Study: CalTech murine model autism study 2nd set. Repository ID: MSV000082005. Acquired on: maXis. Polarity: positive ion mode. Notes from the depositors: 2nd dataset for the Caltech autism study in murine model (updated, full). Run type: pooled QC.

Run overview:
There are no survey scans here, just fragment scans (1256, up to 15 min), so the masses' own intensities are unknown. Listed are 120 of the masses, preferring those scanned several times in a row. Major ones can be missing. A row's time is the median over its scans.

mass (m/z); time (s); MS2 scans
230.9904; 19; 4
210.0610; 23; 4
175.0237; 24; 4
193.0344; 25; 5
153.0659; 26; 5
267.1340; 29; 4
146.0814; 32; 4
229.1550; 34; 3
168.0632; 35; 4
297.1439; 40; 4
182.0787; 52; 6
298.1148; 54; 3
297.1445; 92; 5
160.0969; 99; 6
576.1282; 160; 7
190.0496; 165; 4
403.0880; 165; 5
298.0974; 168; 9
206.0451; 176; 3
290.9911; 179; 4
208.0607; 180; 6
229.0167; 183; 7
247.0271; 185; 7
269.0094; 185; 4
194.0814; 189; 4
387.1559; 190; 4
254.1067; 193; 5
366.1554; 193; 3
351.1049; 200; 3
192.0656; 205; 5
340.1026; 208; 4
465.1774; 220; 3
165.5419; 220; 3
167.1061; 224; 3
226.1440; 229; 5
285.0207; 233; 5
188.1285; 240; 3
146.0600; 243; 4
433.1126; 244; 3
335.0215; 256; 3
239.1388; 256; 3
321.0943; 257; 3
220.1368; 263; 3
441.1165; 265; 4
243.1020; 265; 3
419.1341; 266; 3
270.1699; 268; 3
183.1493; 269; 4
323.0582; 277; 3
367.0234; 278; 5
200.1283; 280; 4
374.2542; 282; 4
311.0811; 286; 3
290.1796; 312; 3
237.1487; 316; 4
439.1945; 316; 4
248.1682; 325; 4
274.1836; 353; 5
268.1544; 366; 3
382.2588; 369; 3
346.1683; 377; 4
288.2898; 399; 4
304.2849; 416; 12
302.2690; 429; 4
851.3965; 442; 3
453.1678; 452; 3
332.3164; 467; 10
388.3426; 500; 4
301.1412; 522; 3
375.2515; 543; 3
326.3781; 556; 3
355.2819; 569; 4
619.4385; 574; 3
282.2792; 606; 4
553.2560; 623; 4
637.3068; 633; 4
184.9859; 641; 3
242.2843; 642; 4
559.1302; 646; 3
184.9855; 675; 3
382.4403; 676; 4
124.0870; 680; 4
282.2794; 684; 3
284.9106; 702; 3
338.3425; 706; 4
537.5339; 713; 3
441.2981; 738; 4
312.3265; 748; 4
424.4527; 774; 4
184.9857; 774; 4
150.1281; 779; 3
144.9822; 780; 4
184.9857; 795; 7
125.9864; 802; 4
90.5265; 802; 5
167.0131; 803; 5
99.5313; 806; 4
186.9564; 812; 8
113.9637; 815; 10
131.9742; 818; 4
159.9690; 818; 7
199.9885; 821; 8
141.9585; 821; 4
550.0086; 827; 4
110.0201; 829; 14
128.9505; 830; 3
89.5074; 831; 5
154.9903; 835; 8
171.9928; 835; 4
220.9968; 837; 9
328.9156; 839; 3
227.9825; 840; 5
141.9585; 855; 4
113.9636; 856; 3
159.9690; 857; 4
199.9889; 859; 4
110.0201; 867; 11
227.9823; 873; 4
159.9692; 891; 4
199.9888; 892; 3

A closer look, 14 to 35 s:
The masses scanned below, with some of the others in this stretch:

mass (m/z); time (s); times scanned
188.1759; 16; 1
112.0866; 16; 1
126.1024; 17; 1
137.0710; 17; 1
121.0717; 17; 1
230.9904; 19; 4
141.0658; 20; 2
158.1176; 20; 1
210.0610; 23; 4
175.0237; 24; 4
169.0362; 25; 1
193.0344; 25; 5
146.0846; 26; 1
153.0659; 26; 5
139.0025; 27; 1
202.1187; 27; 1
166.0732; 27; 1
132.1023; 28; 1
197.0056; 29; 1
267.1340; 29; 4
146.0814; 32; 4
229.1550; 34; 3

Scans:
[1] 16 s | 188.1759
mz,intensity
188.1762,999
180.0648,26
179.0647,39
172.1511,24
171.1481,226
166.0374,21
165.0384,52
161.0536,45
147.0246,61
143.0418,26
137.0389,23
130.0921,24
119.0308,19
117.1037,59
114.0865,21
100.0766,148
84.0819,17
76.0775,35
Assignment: Likely formula C9H21N3O ([M+H]+, ion C9H22N3O+).
Annotated peaks: m/z 84.0819 C5H10N+ (loss of C4H12N2O); m/z 100.0766 C5H10NO+ (loss of C4H12N2); m/z 117.1037 C5H13N2O+ (loss of C4H9N); m/z 171.1481 C9H19N2O+ (loss of NH3); m/z 188.1762 precursor

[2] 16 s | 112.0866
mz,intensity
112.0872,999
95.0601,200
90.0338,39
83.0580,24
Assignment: Likely formula C5H9N3 ([M+H]+, ion C5H10N3+).
Annotated peaks: m/z 95.0601 C5H7N2+ (loss of NH3); m/z 112.0872 precursor
Structure candidates for C5H9N3 [M+H]+, most likely first: Betazole, NCCc1ccn[nH]1 0.37; Histamine, NCCc1c[nH]cn1 0.07; something else 0.56

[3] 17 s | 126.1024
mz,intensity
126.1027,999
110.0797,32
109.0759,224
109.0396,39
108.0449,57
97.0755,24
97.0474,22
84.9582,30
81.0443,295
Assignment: Likely formula C6H11N3 ([M+H]+, ion C6H12N3+).
Annotated peaks: m/z 81.0443 C4H5N2+ (loss of C2H7N); m/z 97.0755 C5H9N2+ (loss of CH3N); m/z 109.0759 C6H9N2+ (loss of NH3); m/z 126.1027 precursor

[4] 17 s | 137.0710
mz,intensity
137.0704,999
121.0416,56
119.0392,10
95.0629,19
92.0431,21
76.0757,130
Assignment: Ion formula probably C7H9N2O+.

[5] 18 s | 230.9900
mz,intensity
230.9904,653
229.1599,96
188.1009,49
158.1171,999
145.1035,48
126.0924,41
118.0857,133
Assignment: Ion formula probably C6H8KO7+. This ion alone may not settle the call. Much of the strong signal is not assigned to this ion.

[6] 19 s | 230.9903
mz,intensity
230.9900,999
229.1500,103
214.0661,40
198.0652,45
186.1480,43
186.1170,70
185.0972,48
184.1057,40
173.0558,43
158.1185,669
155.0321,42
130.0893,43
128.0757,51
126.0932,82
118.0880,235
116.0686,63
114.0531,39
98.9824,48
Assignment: Unassigned.

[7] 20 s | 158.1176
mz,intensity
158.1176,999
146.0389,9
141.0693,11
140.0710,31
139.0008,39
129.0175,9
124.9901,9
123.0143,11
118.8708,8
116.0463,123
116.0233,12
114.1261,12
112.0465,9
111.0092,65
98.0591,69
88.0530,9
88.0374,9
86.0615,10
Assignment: Likely formula C8H15NO2 ([M+H]+, ion C8H16NO2+).

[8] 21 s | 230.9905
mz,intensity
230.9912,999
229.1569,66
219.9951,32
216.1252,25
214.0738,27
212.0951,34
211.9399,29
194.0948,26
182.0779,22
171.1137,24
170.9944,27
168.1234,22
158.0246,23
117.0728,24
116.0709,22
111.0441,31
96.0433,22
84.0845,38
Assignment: Ion formula probably C6H8KO7+. This ion alone may not settle the call.

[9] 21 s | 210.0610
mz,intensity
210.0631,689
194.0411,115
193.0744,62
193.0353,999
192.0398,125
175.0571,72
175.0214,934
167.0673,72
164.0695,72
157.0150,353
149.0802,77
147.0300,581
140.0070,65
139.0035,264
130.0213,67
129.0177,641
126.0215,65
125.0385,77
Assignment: Composition C6H12NO7+; not identified further. This scan alone may not settle the call.
Annotated peaks: m/z 129.0177 C5H5O4+; m/z 147.0300 C5H7O5+ (loss of CH5NO2); m/z 193.0353 C6H9O7+ (loss of NH3); m/z 210.0631 precursor

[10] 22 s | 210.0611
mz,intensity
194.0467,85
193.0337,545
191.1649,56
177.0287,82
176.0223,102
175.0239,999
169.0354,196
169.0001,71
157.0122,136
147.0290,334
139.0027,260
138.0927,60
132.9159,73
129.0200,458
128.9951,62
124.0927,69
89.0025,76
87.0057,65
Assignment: Likely Citric acid, O=C(O)CC(O)(CC(=O)O)C(=O)O (C6H8O7, [M+NH4]+).
Annotated peaks: m/z 147.0290 C5H7O5+ (loss of CH5NO2); m/z 157.0122 C6H5O5+ (loss of 2 H2O + NH3); m/z 169.0354 C4H9O7+ (loss of C2H3N); m/z 175.0239 C6H7O6+ (loss of H2O + NH3); m/z 193.0337 C6H9O7+ (loss of NH3)
Structure candidates for C6H8O7 [M+NH4]+, most likely first: Citric acid, O=C(O)CC(O)(CC(=O)O)C(=O)O 0.77; Isocitric acid, O=C(O)CC(C(=O)O)C(O)C(=O)O 0.03; something else 0.20

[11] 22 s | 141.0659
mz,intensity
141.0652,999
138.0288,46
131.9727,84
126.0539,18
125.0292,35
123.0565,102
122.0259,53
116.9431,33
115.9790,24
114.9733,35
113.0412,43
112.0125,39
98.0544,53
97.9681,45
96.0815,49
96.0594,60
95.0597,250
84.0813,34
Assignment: Likely formula C6H8N2O2 ([M+H]+, ion C6H9N2O2+).

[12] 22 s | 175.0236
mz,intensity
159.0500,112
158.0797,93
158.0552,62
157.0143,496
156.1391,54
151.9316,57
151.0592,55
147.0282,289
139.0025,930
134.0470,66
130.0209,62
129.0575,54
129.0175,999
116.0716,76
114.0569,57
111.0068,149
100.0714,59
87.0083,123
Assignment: Comes out with scan 10, and the two masses fit one molecule, C6H8O7, as [M+NH4]+ there and [M+H-H2O]+ here. So this ion is probably C6H7O6+.
Annotated peaks: m/z 87.0083 C3H3O3+ (loss of C3H4O3); m/z 111.0068 C5H3O3+ (loss of CH2O2 + H2O); m/z 129.0175 C5H5O4+ (loss of CH2O2); m/z 147.0282 C5H7O5+ (loss of CO); m/z 157.0143 C6H5O5+ (loss of H2O)

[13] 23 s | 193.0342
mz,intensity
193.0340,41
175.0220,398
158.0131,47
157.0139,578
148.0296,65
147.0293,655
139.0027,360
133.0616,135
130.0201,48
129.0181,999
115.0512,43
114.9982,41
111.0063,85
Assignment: Appears at about the same time as scan 10, and together they fit one molecule, C6H8O7, as [M+NH4]+ there and [M+H]+ here. [M+H]+ of C6H8O7; best candidate, uncertain: Citric acid, O=C(O)CC(O)(CC(=O)O)C(=O)O. This scan alone may not settle the call.
Annotated peaks: m/z 129.0181 C5H5O4+ (loss of CH2O2 + H2O); m/z 147.0293 C5H7O5+ (loss of CH2O2); m/z 157.0139 C6H5O5+ (loss of 2 H2O); m/z 193.0340 precursor
Structure candidates for C6H8O7 [M+H]+, most likely first: Citric acid, O=C(O)CC(O)(CC(=O)O)C(=O)O 0.58; Isocitric acid, O=C(O)CC(C(=O)O)C(O)C(=O)O 0.04; 2-(dioxiran-3-ylmethyl)-2-hydroxybutanedioic acid, O=C(O)CC(O)(CC1OO1)C(=O)O 0.03; 3,5,6-trihydroxy-4-oxooxane-2-carboxylic acid, O=C1C(O)C(O)OC(C(=O)O)C1O 0.03; 1-hydroxypropane-1,1,3-tricarboxylic acid, O=C(O)CCC(O)(C(=O)O)C(=O)O 0.03; something else 0.29

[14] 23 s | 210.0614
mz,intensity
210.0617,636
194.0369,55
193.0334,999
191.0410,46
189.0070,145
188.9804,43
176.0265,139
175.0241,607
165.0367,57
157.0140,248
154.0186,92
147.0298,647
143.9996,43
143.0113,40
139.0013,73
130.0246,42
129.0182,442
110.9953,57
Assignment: Likely Citric acid, O=C(O)CC(O)(CC(=O)O)C(=O)O (C6H8O7, [M+NH4]+).
Annotated peaks: m/z 129.0182 C5H5O4+; m/z 147.0298 C5H7O5+ (loss of CH5NO2); m/z 157.0140 C6H5O5+ (loss of 2 H2O + NH3); m/z 175.0241 C6H7O6+ (loss of H2O + NH3); m/z 193.0334 C6H9O7+ (loss of NH3); m/z 210.0617 precursor
Structure candidates for C6H8O7 [M+NH4]+, most likely first: Citric acid, O=C(O)CC(O)(CC(=O)O)C(=O)O 0.77; Isocitric acid, O=C(O)CC(C(=O)O)C(O)C(=O)O 0.03; something else 0.20

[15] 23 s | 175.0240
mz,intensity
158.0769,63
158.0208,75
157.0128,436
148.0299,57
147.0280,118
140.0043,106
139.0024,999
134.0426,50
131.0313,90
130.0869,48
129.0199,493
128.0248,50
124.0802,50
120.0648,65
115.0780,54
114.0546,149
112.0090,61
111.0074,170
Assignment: Comes out with scan 10, and the two masses fit one molecule, C6H8O7, as [M+NH4]+ there and [M+H-H2O]+ here. [M+H-H2O]+ of C6H8O7; best candidate, uncertain: Citric acid, O=C(O)CC(O)(CC(=O)O)C(=O)O. This scan alone may not settle the call.
Annotated peaks: m/z 111.0074 C5H3O3+ (loss of CH2O2 + H2O); m/z 147.0280 C5H7O5+ (loss of CO); m/z 157.0128 C6H5O5+ (loss of H2O)
Structure candidates, most likely first: Citric acid, O=C(O)CC(O)(CC(=O)O)C(=O)O as [M+H-H2O]+ 0.63; Aconitic acid, O=C(O)C=C(CC(=O)O)C(=O)O as [M+H]+ 0.07; something else 0.30

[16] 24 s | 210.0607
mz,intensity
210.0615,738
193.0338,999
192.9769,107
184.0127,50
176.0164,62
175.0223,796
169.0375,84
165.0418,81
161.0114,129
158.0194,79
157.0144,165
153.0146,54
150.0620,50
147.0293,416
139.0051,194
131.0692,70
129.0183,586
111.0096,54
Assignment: Composition C6H12NO7+; not identified further. This scan alone may not settle the call.
Annotated peaks: m/z 129.0183 C5H5O4+; m/z 147.0293 C5H7O5+ (loss of CH5NO2); m/z 157.0144 C6H5O5+ (loss of 2 H2O + NH3); m/z 193.0338 C6H9O7+ (loss of NH3); m/z 210.0615 precursor

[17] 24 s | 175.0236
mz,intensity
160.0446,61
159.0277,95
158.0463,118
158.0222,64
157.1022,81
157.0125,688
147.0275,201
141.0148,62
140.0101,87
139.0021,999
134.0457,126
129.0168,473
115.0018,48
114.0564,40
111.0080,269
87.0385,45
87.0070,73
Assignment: Elutes with scan 10, and together they fit one molecule, C6H8O7, as [M+NH4]+ there and [M+H-H2O]+ here. That would make the ion C6H7O6+.
Annotated peaks: m/z 87.0070 C3H3O3+ (loss of C3H4O3); m/z 111.0080 C5H3O3+ (loss of CH2O2 + H2O); m/z 115.0018 C4H3O4+ (loss of C2H4O2); m/z 157.0125 C6H5O5+ (loss of H2O)

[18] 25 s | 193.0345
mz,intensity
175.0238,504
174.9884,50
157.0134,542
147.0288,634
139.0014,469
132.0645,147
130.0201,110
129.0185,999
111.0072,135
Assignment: Comes out with scan 10, and together they fit one molecule, C6H8O7, as [M+NH4]+ there and [M+H]+ here. Putatively Citric acid (C6H8O7, [M+H]+): O=C(O)CC(O)(CC(=O)O)C(=O)O.
Annotated peaks: m/z 111.0072 C5H3O3+; m/z 129.0185 C5H5O4+ (loss of CH2O2 + H2O); m/z 147.0288 C5H7O5+ (loss of CH2O2); m/z 157.0134 C6H5O5+ (loss of 2 H2O); m/z 175.0238 C6H7O6+ (loss of H2O)

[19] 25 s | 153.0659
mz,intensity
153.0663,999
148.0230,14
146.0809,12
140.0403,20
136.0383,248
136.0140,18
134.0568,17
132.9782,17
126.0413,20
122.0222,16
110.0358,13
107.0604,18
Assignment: [M+H]+ of C7H8N2O2; best candidate, uncertain: N1-Methyl-4-pyridone-3-carboxamide, Cn1ccc(=O)c(C(N)=O)c1.
Annotated peaks: m/z 107.0604 C6H7N2+ (loss of CH2O2); m/z 136.0383 C7H6NO2+ (loss of NH3); m/z 153.0663 precursor
Structure candidates for C7H8N2O2 [M+H]+, most likely first: N1-Methyl-4-pyridone-3-carboxamide, Cn1ccc(=O)c(C(N)=O)c1 0.65; 2,3-dihydroxybenzenecarboximidamide, N=C(N)c1cccc(O)c1O 0.14; 3-amino-3-(2-hydroxyfuran-3-yl)propanenitrile, N#CCC(N)c1ccoc1O 0.04; something else 0.17

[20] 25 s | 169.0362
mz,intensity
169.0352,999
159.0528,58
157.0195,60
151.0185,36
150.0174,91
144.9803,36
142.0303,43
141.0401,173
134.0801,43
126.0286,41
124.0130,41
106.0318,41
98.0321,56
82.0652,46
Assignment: [M+H]+ of C5H4N4O3; a weak lead is Uric acid, O=c1[nH]c(=O)c2[nH]c(O)nc2[nH]1 or something close to it.

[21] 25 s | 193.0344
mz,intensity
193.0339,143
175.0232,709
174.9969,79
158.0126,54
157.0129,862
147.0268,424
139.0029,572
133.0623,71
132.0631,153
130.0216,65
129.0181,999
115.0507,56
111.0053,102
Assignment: Appears at about the same time as scan 10, and the two masses fit one molecule, C6H8O7, as [M+NH4]+ there and [M+H]+ here. Likely Citric acid, O=C(O)CC(O)(CC(=O)O)C(=O)O (C6H8O7, [M+H]+). This scan alone may not settle the call.
Annotated peaks: m/z 129.0181 C5H5O4+ (loss of CH2O2 + H2O); m/z 157.0129 C6H5O5+ (loss of 2 H2O); m/z 175.0232 C6H7O6+ (loss of H2O); m/z 193.0339 precursor
Structure candidates for C6H8O7 [M+H]+, most likely first: Citric acid, O=C(O)CC(O)(CC(=O)O)C(=O)O 0.83; something else 0.17

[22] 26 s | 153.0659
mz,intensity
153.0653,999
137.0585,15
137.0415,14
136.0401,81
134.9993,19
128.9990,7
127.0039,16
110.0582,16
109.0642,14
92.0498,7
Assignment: Likely formula C7H8N2O2 ([M+H]+, ion C7H9N2O2+).

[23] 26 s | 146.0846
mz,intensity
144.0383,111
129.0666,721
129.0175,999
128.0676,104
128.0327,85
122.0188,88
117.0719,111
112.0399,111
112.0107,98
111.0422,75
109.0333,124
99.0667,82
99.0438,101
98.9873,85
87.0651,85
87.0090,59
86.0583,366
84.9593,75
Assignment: No annotation.

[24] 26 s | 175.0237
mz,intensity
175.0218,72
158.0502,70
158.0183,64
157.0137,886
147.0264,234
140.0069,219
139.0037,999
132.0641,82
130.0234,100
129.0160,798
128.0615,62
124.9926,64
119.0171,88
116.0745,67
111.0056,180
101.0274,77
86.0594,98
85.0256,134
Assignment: Elutes with scan 10, and the two masses fit one molecule, C6H8O7, as [M+NH4]+ there and [M+H-H2O]+ here. Going by this scan only: [M+H]+ of C6H6O6; a weak lead is Aconitic acid, O=C(O)C=C(CC(=O)O)C(=O)O or something close to it. This scan alone may not settle the call.
Annotated peaks: m/z 157.0137 C6H5O5+ (loss of H2O)
Structure candidates, most likely first: Aconitic acid, O=C(O)C=C(CC(=O)O)C(=O)O as [M+H]+ 0.36; Citric acid, O=C(O)CC(O)(CC(=O)O)C(=O)O as [M+H-H2O]+ 0.13; 3,4-dihydroxyhexa-2,4-dienedioic acid, O=C(O)C=C(O)C(O)=CC(=O)O as [M+H]+ 0.06; something else 0.45

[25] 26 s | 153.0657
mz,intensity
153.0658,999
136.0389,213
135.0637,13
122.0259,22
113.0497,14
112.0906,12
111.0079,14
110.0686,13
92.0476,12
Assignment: [M+H]+ of C7H8N2O2; best candidate, uncertain: N1-Methyl-4-pyridone-3-carboxamide, Cn1ccc(=O)c(C(N)=O)c1.
Annotated peaks: m/z 136.0389 C7H6NO2+ (loss of NH3); m/z 153.0658 precursor
Structure candidates for C7H8N2O2 [M+H]+, most likely first: N1-Methyl-4-pyridone-3-carboxamide, Cn1ccc(=O)c(C(N)=O)c1 0.61; something else 0.39

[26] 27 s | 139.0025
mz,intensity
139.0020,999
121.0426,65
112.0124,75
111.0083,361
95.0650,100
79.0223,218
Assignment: Ion formula probably C6H3O4+. Possibly formed in the source.

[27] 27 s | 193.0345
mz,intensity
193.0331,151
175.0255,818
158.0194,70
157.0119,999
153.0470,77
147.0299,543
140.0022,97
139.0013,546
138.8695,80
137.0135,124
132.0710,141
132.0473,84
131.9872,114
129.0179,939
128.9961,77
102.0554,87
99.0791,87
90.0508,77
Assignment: Comes out with scan 10, and the two masses fit one molecule, C6H8O7, as [M+NH4]+ there and [M+H]+ here. So this ion is probably C6H9O7+.

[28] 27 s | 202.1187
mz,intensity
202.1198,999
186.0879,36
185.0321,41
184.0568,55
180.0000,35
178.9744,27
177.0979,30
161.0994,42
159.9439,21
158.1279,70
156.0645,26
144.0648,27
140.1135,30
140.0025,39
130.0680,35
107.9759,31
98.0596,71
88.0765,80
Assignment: Losses from the precursor: CO2 to 158.1279.

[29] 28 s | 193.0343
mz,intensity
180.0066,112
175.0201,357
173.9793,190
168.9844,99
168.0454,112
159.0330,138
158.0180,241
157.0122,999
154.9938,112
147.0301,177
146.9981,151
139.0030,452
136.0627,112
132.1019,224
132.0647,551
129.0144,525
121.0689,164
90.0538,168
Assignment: Elutes with scan 10, and the two masses fit one molecule, C6H8O7, as [M+NH4]+ there and [M+H]+ here. So this ion is probably C6H9O7+.

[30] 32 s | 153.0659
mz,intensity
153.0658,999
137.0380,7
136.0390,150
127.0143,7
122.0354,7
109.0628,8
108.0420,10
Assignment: Likely N1-Methyl-4-pyridone-3-carboxamide, Cn1ccc(=O)c(C(N)=O)c1 (C7H8N2O2, [M+H]+).
Annotated peaks: m/z 136.0390 C7H6NO2+ (loss of NH3); m/z 153.0658 precursor
Structure candidates for C7H8N2O2 [M+H]+, most likely first: N1-Methyl-4-pyridone-3-carboxamide, Cn1ccc(=O)c(C(N)=O)c1 0.78; something else 0.22

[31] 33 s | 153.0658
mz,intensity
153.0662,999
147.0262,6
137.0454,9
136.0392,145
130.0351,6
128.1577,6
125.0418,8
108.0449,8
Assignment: Likely N1-Methyl-4-pyridone-3-carboxamide, Cn1ccc(=O)c(C(N)=O)c1 (C7H8N2O2, [M+H]+). Likely class: Pyridines and derivatives.
Annotated peaks: m/z 108.0449 C6H6NO+ (loss of CH3NO); m/z 136.0392 C7H6NO2+ (loss of NH3); m/z 153.0662 precursor
Structure candidates for C7H8N2O2 [M+H]+, most likely first: N1-Methyl-4-pyridone-3-carboxamide, Cn1ccc(=O)c(C(N)=O)c1 0.78; something else 0.22

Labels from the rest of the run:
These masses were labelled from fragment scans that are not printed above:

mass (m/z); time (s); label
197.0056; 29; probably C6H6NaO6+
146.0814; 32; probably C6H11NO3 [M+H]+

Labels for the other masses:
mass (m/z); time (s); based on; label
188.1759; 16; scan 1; probably C9H21N3O [M+H]+
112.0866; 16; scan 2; probably C5H9N3 [M+H]+
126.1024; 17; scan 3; probably C6H11N3 [M+H]+
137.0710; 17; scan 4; tentatively C7H9N2O+
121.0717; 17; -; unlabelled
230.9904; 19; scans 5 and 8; tentatively C6H8KO7+ (the spectrum may be mixed)
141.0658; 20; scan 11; probably C6H8N2O2 [M+H]+
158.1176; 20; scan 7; probably C8H15NO2 [M+H]+
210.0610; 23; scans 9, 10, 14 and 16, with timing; probably [M+NH4]+ of the molecule that gives 193.0344 (putatively Citric acid)
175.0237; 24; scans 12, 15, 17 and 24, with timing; probably [M+H-H2O]+ of the molecule that gives 193.0344 (putatively Citric acid)
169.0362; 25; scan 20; tentatively Uric acid or an isomer, C5H4N4O3 [M+H]+
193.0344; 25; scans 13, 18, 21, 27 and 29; putatively Citric acid, C6H8O7 [M+H]+
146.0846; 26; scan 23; unlabelled
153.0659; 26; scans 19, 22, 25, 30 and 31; likely N1-Methyl-4-pyridone-3-carboxamide, C7H8N2O2 [M+H]+
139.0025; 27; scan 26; tentatively C6H3O4+
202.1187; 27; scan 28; unlabelled
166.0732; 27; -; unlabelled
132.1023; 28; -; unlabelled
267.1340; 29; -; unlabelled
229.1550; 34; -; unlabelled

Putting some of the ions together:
- At 25 s, 3 masses probably come from one molecule, putatively Citric acid (C6H8O7): 193.0344 [M+H]+, 210.0610 [M+NH4]+ and 175.0237 [M+H-H2O]+.